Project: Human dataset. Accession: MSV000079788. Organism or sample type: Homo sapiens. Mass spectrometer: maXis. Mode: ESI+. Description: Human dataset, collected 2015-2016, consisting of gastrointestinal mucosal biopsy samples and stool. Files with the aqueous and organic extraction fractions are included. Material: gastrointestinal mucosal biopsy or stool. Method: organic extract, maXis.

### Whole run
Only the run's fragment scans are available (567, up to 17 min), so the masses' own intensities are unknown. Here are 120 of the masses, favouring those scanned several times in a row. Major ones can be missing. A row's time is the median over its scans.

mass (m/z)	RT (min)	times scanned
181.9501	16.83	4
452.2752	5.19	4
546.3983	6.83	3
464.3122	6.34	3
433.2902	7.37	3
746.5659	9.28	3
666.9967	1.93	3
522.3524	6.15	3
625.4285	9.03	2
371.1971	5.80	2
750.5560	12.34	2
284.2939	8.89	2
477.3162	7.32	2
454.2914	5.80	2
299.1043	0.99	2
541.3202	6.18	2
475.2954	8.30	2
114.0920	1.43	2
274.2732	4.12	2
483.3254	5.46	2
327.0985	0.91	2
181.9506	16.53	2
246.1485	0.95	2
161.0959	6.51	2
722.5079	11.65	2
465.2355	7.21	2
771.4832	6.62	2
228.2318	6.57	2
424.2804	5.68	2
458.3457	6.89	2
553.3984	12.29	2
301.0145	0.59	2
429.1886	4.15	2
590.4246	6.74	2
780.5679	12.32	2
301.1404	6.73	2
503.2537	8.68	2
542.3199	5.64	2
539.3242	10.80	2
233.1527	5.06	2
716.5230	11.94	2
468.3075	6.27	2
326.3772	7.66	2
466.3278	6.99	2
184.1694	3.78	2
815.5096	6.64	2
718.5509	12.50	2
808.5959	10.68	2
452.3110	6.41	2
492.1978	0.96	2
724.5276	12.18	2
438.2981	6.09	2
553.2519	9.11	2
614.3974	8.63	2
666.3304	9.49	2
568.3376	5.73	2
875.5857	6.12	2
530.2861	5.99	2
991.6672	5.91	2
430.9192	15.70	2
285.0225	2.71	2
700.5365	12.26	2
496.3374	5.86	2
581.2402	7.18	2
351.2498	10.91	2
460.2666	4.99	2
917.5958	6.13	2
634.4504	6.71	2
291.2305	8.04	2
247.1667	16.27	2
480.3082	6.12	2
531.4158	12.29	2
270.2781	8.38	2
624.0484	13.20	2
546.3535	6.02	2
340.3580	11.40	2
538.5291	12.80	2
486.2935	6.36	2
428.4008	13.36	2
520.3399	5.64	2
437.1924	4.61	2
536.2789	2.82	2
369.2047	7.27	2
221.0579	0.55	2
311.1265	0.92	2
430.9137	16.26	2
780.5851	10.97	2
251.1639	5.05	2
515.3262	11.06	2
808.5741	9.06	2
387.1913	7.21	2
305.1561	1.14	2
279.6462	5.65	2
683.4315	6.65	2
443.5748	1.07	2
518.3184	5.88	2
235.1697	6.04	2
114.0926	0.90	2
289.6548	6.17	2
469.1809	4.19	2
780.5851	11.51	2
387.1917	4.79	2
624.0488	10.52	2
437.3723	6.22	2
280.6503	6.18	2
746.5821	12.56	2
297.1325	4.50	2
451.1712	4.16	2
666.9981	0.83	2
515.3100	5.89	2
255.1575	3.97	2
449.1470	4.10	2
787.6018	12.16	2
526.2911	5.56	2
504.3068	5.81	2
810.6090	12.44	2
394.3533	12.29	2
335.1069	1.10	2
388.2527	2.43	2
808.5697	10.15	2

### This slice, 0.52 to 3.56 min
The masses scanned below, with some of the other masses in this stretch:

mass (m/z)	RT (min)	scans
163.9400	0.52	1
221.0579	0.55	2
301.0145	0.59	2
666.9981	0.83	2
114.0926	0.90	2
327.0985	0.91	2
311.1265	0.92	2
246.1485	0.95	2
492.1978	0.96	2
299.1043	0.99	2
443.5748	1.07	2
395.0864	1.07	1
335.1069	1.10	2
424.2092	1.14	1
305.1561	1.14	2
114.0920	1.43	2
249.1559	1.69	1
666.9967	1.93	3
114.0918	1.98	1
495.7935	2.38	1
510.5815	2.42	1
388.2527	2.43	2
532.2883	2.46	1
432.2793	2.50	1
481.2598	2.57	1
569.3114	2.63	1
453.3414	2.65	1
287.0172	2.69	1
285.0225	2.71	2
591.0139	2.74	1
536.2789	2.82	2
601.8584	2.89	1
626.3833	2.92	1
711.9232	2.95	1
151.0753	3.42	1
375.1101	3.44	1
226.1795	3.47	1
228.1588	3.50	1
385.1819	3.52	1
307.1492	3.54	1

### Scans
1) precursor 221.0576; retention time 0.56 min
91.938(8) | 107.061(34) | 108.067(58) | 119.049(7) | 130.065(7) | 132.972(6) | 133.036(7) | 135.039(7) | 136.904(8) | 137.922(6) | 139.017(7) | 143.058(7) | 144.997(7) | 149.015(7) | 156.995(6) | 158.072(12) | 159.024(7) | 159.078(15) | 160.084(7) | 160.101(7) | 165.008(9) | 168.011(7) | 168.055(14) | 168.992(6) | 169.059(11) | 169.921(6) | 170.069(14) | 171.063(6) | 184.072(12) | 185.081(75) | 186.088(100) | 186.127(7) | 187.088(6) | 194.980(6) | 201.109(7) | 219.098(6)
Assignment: C10H10ClN4+; most likely C10H9ClN4 as [M+H]+. No structure assigned. A better scan would help confirm this. Confidence 0.76.
Peak assignments:
  107.061 C6H7N2+
  130.065 C9H8N+ (loss of CH2ClN3)
  158.072 C9H8N3+ (loss of CH2ClN)
  185.081 C10H9N4+ (loss of HCl)

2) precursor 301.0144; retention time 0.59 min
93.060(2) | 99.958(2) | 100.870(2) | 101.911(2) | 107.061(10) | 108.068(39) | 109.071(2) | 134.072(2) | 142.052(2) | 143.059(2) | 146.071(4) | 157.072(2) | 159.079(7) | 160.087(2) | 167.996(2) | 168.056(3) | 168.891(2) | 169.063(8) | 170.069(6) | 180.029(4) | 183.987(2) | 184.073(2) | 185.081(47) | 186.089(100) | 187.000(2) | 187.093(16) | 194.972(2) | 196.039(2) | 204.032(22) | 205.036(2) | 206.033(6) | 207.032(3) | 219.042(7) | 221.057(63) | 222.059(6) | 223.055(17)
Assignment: Tentative formulas, best first: C10H10ClN4O3S+ 0.17. Neutral losses: SO3 to 221.057.

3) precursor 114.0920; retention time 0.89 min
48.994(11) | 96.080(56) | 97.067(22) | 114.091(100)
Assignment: C6H12NO+; most likely C6H11NO as [M+H]+. No structure assigned. A better scan would help confirm this. Confidence 0.84.
Peak assignments:
  96.080 C6H10N+ (loss of H2O)
  114.091 C6H12NO+ precursor

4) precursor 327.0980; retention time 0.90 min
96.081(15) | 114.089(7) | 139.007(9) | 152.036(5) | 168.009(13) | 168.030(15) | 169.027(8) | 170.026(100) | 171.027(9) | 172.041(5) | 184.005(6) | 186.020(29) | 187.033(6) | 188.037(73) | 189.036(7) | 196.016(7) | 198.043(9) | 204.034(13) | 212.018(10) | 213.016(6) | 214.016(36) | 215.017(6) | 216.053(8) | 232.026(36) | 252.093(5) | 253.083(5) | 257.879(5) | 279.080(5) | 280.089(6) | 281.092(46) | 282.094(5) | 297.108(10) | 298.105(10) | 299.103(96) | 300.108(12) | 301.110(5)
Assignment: Neutral losses: CO to 299.103, CH2O2 to 281.092. Fragments with one fitting formula: 96.081 C6H10N+.

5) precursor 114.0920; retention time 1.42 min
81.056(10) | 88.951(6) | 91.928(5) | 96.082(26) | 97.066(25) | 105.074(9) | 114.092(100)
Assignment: Best ion formula, uncertain: C6H12NO+.

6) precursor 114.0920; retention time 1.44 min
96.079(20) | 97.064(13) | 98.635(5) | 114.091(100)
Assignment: Composition C6H12NO+; not identified further. A better scan would help confirm this.

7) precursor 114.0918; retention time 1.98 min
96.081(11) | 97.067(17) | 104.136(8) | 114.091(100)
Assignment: C6H12NO+; most likely C6H11NO as [M+H]+. No structure assigned.

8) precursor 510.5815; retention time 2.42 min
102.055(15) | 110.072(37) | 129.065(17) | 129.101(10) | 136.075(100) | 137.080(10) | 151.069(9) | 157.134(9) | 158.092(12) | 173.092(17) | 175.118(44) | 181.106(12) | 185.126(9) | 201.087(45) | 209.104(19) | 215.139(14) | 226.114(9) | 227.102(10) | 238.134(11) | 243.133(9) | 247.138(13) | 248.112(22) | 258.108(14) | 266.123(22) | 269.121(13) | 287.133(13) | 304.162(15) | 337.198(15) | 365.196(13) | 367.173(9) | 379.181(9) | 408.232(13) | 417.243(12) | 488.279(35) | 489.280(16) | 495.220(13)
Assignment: Fragments with one fitting formula: 102.055 C4H8NO2+.

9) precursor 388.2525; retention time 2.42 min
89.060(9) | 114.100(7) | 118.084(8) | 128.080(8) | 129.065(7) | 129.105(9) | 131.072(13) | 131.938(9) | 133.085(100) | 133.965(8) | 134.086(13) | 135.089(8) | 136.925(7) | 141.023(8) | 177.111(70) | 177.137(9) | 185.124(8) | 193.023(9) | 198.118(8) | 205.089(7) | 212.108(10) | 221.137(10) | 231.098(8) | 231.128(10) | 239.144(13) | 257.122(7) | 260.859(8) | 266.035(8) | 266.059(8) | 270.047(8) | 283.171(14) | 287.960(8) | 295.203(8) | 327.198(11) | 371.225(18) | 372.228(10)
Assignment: [M+NH4]+ of C16H34O9, probably Octaethylene glycol, OCCOCCOCCOCCOCCOCCOCCOCCO. Confidence 0.81.
Peak assignments:
  89.060 C4H9O2+ (piece *CCOCCO)
  131.072 C6H11O3+
  133.085 C6H13O3+ (piece *CCOCCOCCO)
  177.111 C8H17O4+ (piece *CCOCCOCCOCCO)
  257.122 C9H21O8+
  371.225 C16H35O9+ (loss of NH3)
Candidates for C16H34O9 [M+NH4]+, with the chance of each:
  Octaethylene glycol, OCCOCCOCCOCCOCCOCCOCCOCCO: 0.81
  something else: 0.19

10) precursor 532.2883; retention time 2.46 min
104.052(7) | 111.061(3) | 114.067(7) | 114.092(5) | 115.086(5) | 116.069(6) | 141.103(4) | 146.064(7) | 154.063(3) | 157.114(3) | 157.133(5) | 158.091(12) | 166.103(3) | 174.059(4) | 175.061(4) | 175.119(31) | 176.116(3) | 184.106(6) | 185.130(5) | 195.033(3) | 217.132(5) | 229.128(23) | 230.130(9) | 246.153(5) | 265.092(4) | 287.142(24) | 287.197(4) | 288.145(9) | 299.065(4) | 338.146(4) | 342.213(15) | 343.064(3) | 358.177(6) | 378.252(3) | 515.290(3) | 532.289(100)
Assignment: Best ion formula, uncertain: C22H42N7O6S+. Confidence 0.66.
Peak assignments:
  104.052 C4H10NS+
  114.067 C4H8N3O+
  114.092 C6H12NO+
  115.086 C5H11N2O+
  141.103 C7H13N2O+
  146.064 C6H12NOS+
  157.133 C8H17N2O+
  174.059 C7H12NO2S+
  175.119 C6H15N4O2+
  185.130 C9H17N2O2+
  217.132 C13H17N2O+
  246.153 C12H24NO2S+
  338.146 C14H20N5O5+
  342.213 C15H28N5O4+
  532.289 C22H42N7O6S+ precursor

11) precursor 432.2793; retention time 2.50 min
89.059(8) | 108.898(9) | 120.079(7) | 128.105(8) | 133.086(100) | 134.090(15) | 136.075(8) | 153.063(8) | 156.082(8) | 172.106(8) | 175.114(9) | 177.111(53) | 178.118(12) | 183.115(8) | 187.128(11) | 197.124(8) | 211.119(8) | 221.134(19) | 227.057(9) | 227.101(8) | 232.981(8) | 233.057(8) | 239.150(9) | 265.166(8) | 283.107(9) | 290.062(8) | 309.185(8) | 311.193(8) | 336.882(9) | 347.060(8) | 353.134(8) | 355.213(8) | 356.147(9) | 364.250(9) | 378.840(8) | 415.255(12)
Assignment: Tentatively Nonaethylene glycol, OCCOCCOCCOCCOCCOCCOCCOCCOCCO (C18H38O10, [M+NH4]+). A better scan would help confirm this. Confidence 0.63.
Peak assignments:
  89.059 C4H9O2+
  133.086 C6H13O3+
  177.111 C8H17O4+
  211.119 C8H19O6+
  221.134 C17H17+
  239.150 C10H23O6+
  415.255 C18H39O10+ (loss of NH3)
Candidates for C18H38O10 [M+NH4]+, with the chance of each:
  Nonaethylene glycol, OCCOCCOCCOCCOCCOCCOCCOCCOCCO: 0.63
  something else: 0.37

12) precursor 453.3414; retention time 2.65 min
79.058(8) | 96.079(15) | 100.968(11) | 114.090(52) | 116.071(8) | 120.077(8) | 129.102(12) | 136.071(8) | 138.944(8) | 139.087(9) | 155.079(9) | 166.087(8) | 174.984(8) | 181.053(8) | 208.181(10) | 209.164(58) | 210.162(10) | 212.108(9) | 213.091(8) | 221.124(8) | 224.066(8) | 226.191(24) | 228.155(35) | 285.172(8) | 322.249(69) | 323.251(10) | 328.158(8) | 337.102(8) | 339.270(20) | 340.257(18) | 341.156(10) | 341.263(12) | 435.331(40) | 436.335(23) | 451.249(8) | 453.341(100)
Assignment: Composition C24H45N4O4+; not identified further. A better scan would help confirm this. Confidence 0.93.
Peak assignments:
  96.079 C6H10N+
  114.090 C6H12NO+
  116.071 C5H10NO2+
  120.077 C3H10N3O2+
  129.102 C6H13N2O+
  136.071 C3H10N3O3+
  139.087 C7H11N2O+
  166.087 C9H12NO2+
  208.181 C12H22N3+
  209.164 C12H21N2O+
  212.108 C14H14NO+
  213.091 C14H13O2+
  221.124 C7H17N4O4+
  224.066 C9H10N3O4+
  226.191 C12H24N3O+
  322.249 C18H32N3O2+
  340.257 C18H34N3O3+
  435.331 C24H43N4O3+ (loss of H2O)
  453.341 C24H45N4O4+ precursor

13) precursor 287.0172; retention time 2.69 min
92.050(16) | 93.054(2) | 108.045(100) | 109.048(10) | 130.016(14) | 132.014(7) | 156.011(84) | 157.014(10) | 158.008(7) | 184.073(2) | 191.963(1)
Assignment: Tentatively Sulfachloropyridazine, Nc1ccc(S(=O)(=O)Nc2ccc(Cl)nn2)cc1 (C10H9ClN4O2S, [M+H]+). The selected precursor is its M+2 isotope peak. Confidence 0.65.

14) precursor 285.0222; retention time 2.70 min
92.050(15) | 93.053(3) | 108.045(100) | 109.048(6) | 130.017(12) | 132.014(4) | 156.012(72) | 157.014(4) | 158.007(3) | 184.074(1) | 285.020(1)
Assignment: Tentatively Sulfachloropyridazine, Nc1ccc(S(=O)(=O)Nc2ccc(Cl)nn2)cc1 (C10H9ClN4O2S, [M+H]+). Confidence 0.52. Likely class: Benzene and substituted derivatives.
Peak assignments:
  92.050 C6H6N+
  108.045 C6H6NO+
  130.017 C4H5ClN3+
  156.012 C6H6NO2S+
  285.020 C10H10ClN4O2S+ precursor
Candidates for C10H9ClN4O2S [M+H]+, with the chance of each:
  Sulfachloropyridazine, Nc1ccc(S(=O)(=O)Nc2ccc(Cl)nn2)cc1: 0.52
  Sulfaclozine, Nc1ccc(S(=O)(=O)Nc2cncc(Cl)n2)cc1: 0.06
  something else: 0.42

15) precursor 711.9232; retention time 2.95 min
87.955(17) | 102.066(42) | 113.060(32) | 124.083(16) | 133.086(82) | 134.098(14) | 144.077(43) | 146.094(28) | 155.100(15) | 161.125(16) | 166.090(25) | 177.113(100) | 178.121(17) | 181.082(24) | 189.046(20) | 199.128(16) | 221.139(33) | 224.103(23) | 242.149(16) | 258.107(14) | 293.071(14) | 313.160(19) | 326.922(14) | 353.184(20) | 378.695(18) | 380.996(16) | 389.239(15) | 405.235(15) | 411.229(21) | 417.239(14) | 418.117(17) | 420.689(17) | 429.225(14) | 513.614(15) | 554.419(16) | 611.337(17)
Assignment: Fragments with one fitting formula: 134.098 C9H12N+.

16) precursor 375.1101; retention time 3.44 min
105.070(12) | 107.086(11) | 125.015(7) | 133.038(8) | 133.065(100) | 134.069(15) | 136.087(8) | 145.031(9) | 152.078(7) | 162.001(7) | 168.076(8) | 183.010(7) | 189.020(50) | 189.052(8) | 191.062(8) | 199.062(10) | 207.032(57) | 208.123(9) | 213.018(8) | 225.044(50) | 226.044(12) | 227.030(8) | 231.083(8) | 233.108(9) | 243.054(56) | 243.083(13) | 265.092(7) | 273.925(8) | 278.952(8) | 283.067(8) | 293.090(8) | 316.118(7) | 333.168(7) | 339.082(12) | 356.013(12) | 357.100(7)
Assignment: Fragments with one fitting formula: 107.086 C8H11+, 105.070 C8H9+.

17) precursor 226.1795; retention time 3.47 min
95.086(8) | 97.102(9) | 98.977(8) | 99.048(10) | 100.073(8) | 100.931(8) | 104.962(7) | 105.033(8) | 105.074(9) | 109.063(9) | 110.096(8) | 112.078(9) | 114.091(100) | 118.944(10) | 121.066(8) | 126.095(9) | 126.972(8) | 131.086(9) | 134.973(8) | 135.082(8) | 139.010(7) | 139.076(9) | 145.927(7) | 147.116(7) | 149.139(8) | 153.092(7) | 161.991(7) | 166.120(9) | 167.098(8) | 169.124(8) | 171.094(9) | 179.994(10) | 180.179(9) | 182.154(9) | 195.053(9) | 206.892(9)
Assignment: C13H24NO2+; most likely C13H23NO2 as [M+H]+. No structure assigned. Confidence 0.74.
Peak assignments:
  95.086 C7H11+
  97.102 C7H13+
  105.033 C7H5O+
  109.063 C7H9O+
  110.096 C7H12N+
  114.091 C6H12NO+
  121.066 C8H9O+
  131.086 C10H11+
  139.076 C8H11O2+ (loss of C5H13N)
  147.116 C11H15+
  169.124 C10H17O2+ (loss of C3H7N)
  182.154 C11H20NO+ (loss of C2H4O)

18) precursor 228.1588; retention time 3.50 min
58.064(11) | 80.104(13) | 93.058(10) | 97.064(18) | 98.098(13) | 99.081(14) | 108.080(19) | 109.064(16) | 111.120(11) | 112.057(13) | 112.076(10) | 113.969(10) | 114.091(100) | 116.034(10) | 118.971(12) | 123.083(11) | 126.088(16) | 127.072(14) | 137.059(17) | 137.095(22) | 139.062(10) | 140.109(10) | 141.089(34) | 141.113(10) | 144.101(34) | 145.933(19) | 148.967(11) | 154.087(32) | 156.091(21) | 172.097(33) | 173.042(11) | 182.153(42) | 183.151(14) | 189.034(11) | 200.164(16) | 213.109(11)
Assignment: C12H22NO3+; most likely C12H21NO3 as [M+H]+. No structure assigned. Confidence 0.78.
Peak assignments:
  58.064 C3H8N+
  97.064 C6H9O+
  98.098 C6H12N+
  99.081 C6H11O+
  108.080 C7H10N+
  109.064 C7H9O+
  112.076 C6H10NO+
  114.091 C6H12NO+
  116.034 C4H6NO3+
  137.095 C9H13O+ (loss of C3H9NO2)
  144.101 C7H14NO2+ (loss of C5H8O)
  154.087 C8H12NO2+ (loss of C4H10O)
  172.097 C8H14NO3+ (loss of C4H8)
  182.153 C11H20NO+ (loss of CH2O2)
  200.164 C11H22NO2+ (loss of CO)

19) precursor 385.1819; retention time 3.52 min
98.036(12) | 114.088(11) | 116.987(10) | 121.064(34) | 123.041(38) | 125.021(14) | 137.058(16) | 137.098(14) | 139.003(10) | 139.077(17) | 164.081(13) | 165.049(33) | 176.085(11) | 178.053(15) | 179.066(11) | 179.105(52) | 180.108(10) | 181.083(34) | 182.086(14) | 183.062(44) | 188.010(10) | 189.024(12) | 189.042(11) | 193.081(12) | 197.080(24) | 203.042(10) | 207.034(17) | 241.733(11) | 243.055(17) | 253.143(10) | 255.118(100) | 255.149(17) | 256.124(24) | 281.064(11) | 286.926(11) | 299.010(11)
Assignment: Best ion formula, uncertain: C19H29O8+. Some main peaks are unassigned, so the spectrum may be mixed.

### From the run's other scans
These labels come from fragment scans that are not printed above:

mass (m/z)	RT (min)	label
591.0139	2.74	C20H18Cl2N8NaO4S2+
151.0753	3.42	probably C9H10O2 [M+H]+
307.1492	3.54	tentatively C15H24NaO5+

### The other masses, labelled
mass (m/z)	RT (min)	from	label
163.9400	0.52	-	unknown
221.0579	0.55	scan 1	probably C10H9ClN4 [M+H]+
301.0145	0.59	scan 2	unknown
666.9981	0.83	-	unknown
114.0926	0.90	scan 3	probably C6H11NO [M+H]+
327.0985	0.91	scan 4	unknown
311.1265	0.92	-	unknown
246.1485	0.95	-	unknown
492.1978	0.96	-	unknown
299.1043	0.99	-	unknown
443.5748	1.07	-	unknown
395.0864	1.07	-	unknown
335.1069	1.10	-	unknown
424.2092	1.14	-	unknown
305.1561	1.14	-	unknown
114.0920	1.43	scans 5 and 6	tentatively C6H12NO+
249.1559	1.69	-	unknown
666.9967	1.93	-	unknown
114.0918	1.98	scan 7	probably C6H11NO [M+H]+
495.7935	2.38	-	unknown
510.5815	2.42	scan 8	unknown
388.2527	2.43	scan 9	likely Octaethylene glycol, C16H34O9 [M+NH4]+, usually a lab contaminant
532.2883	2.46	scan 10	tentatively C22H42N7O6S+
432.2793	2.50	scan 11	tentatively Nonaethylene glycol, C18H38O10 [M+NH4]+, usually a lab contaminant
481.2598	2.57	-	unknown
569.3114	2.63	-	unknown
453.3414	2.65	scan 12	probably C24H45N4O4+
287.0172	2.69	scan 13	perhaps an isotope peak of C10H10ClN4O2S+
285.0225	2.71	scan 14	tentatively Sulfachloropyridazine, C10H9ClN4O2S [M+H]+, often an added standard
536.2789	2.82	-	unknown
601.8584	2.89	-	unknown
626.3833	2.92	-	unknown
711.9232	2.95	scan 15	unknown
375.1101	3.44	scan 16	unknown
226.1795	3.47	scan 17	probably C13H23NO2 [M+H]+
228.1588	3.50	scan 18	probably C12H21NO3 [M+H]+
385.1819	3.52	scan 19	tentatively C19H29O8+ (the spectrum may be mixed)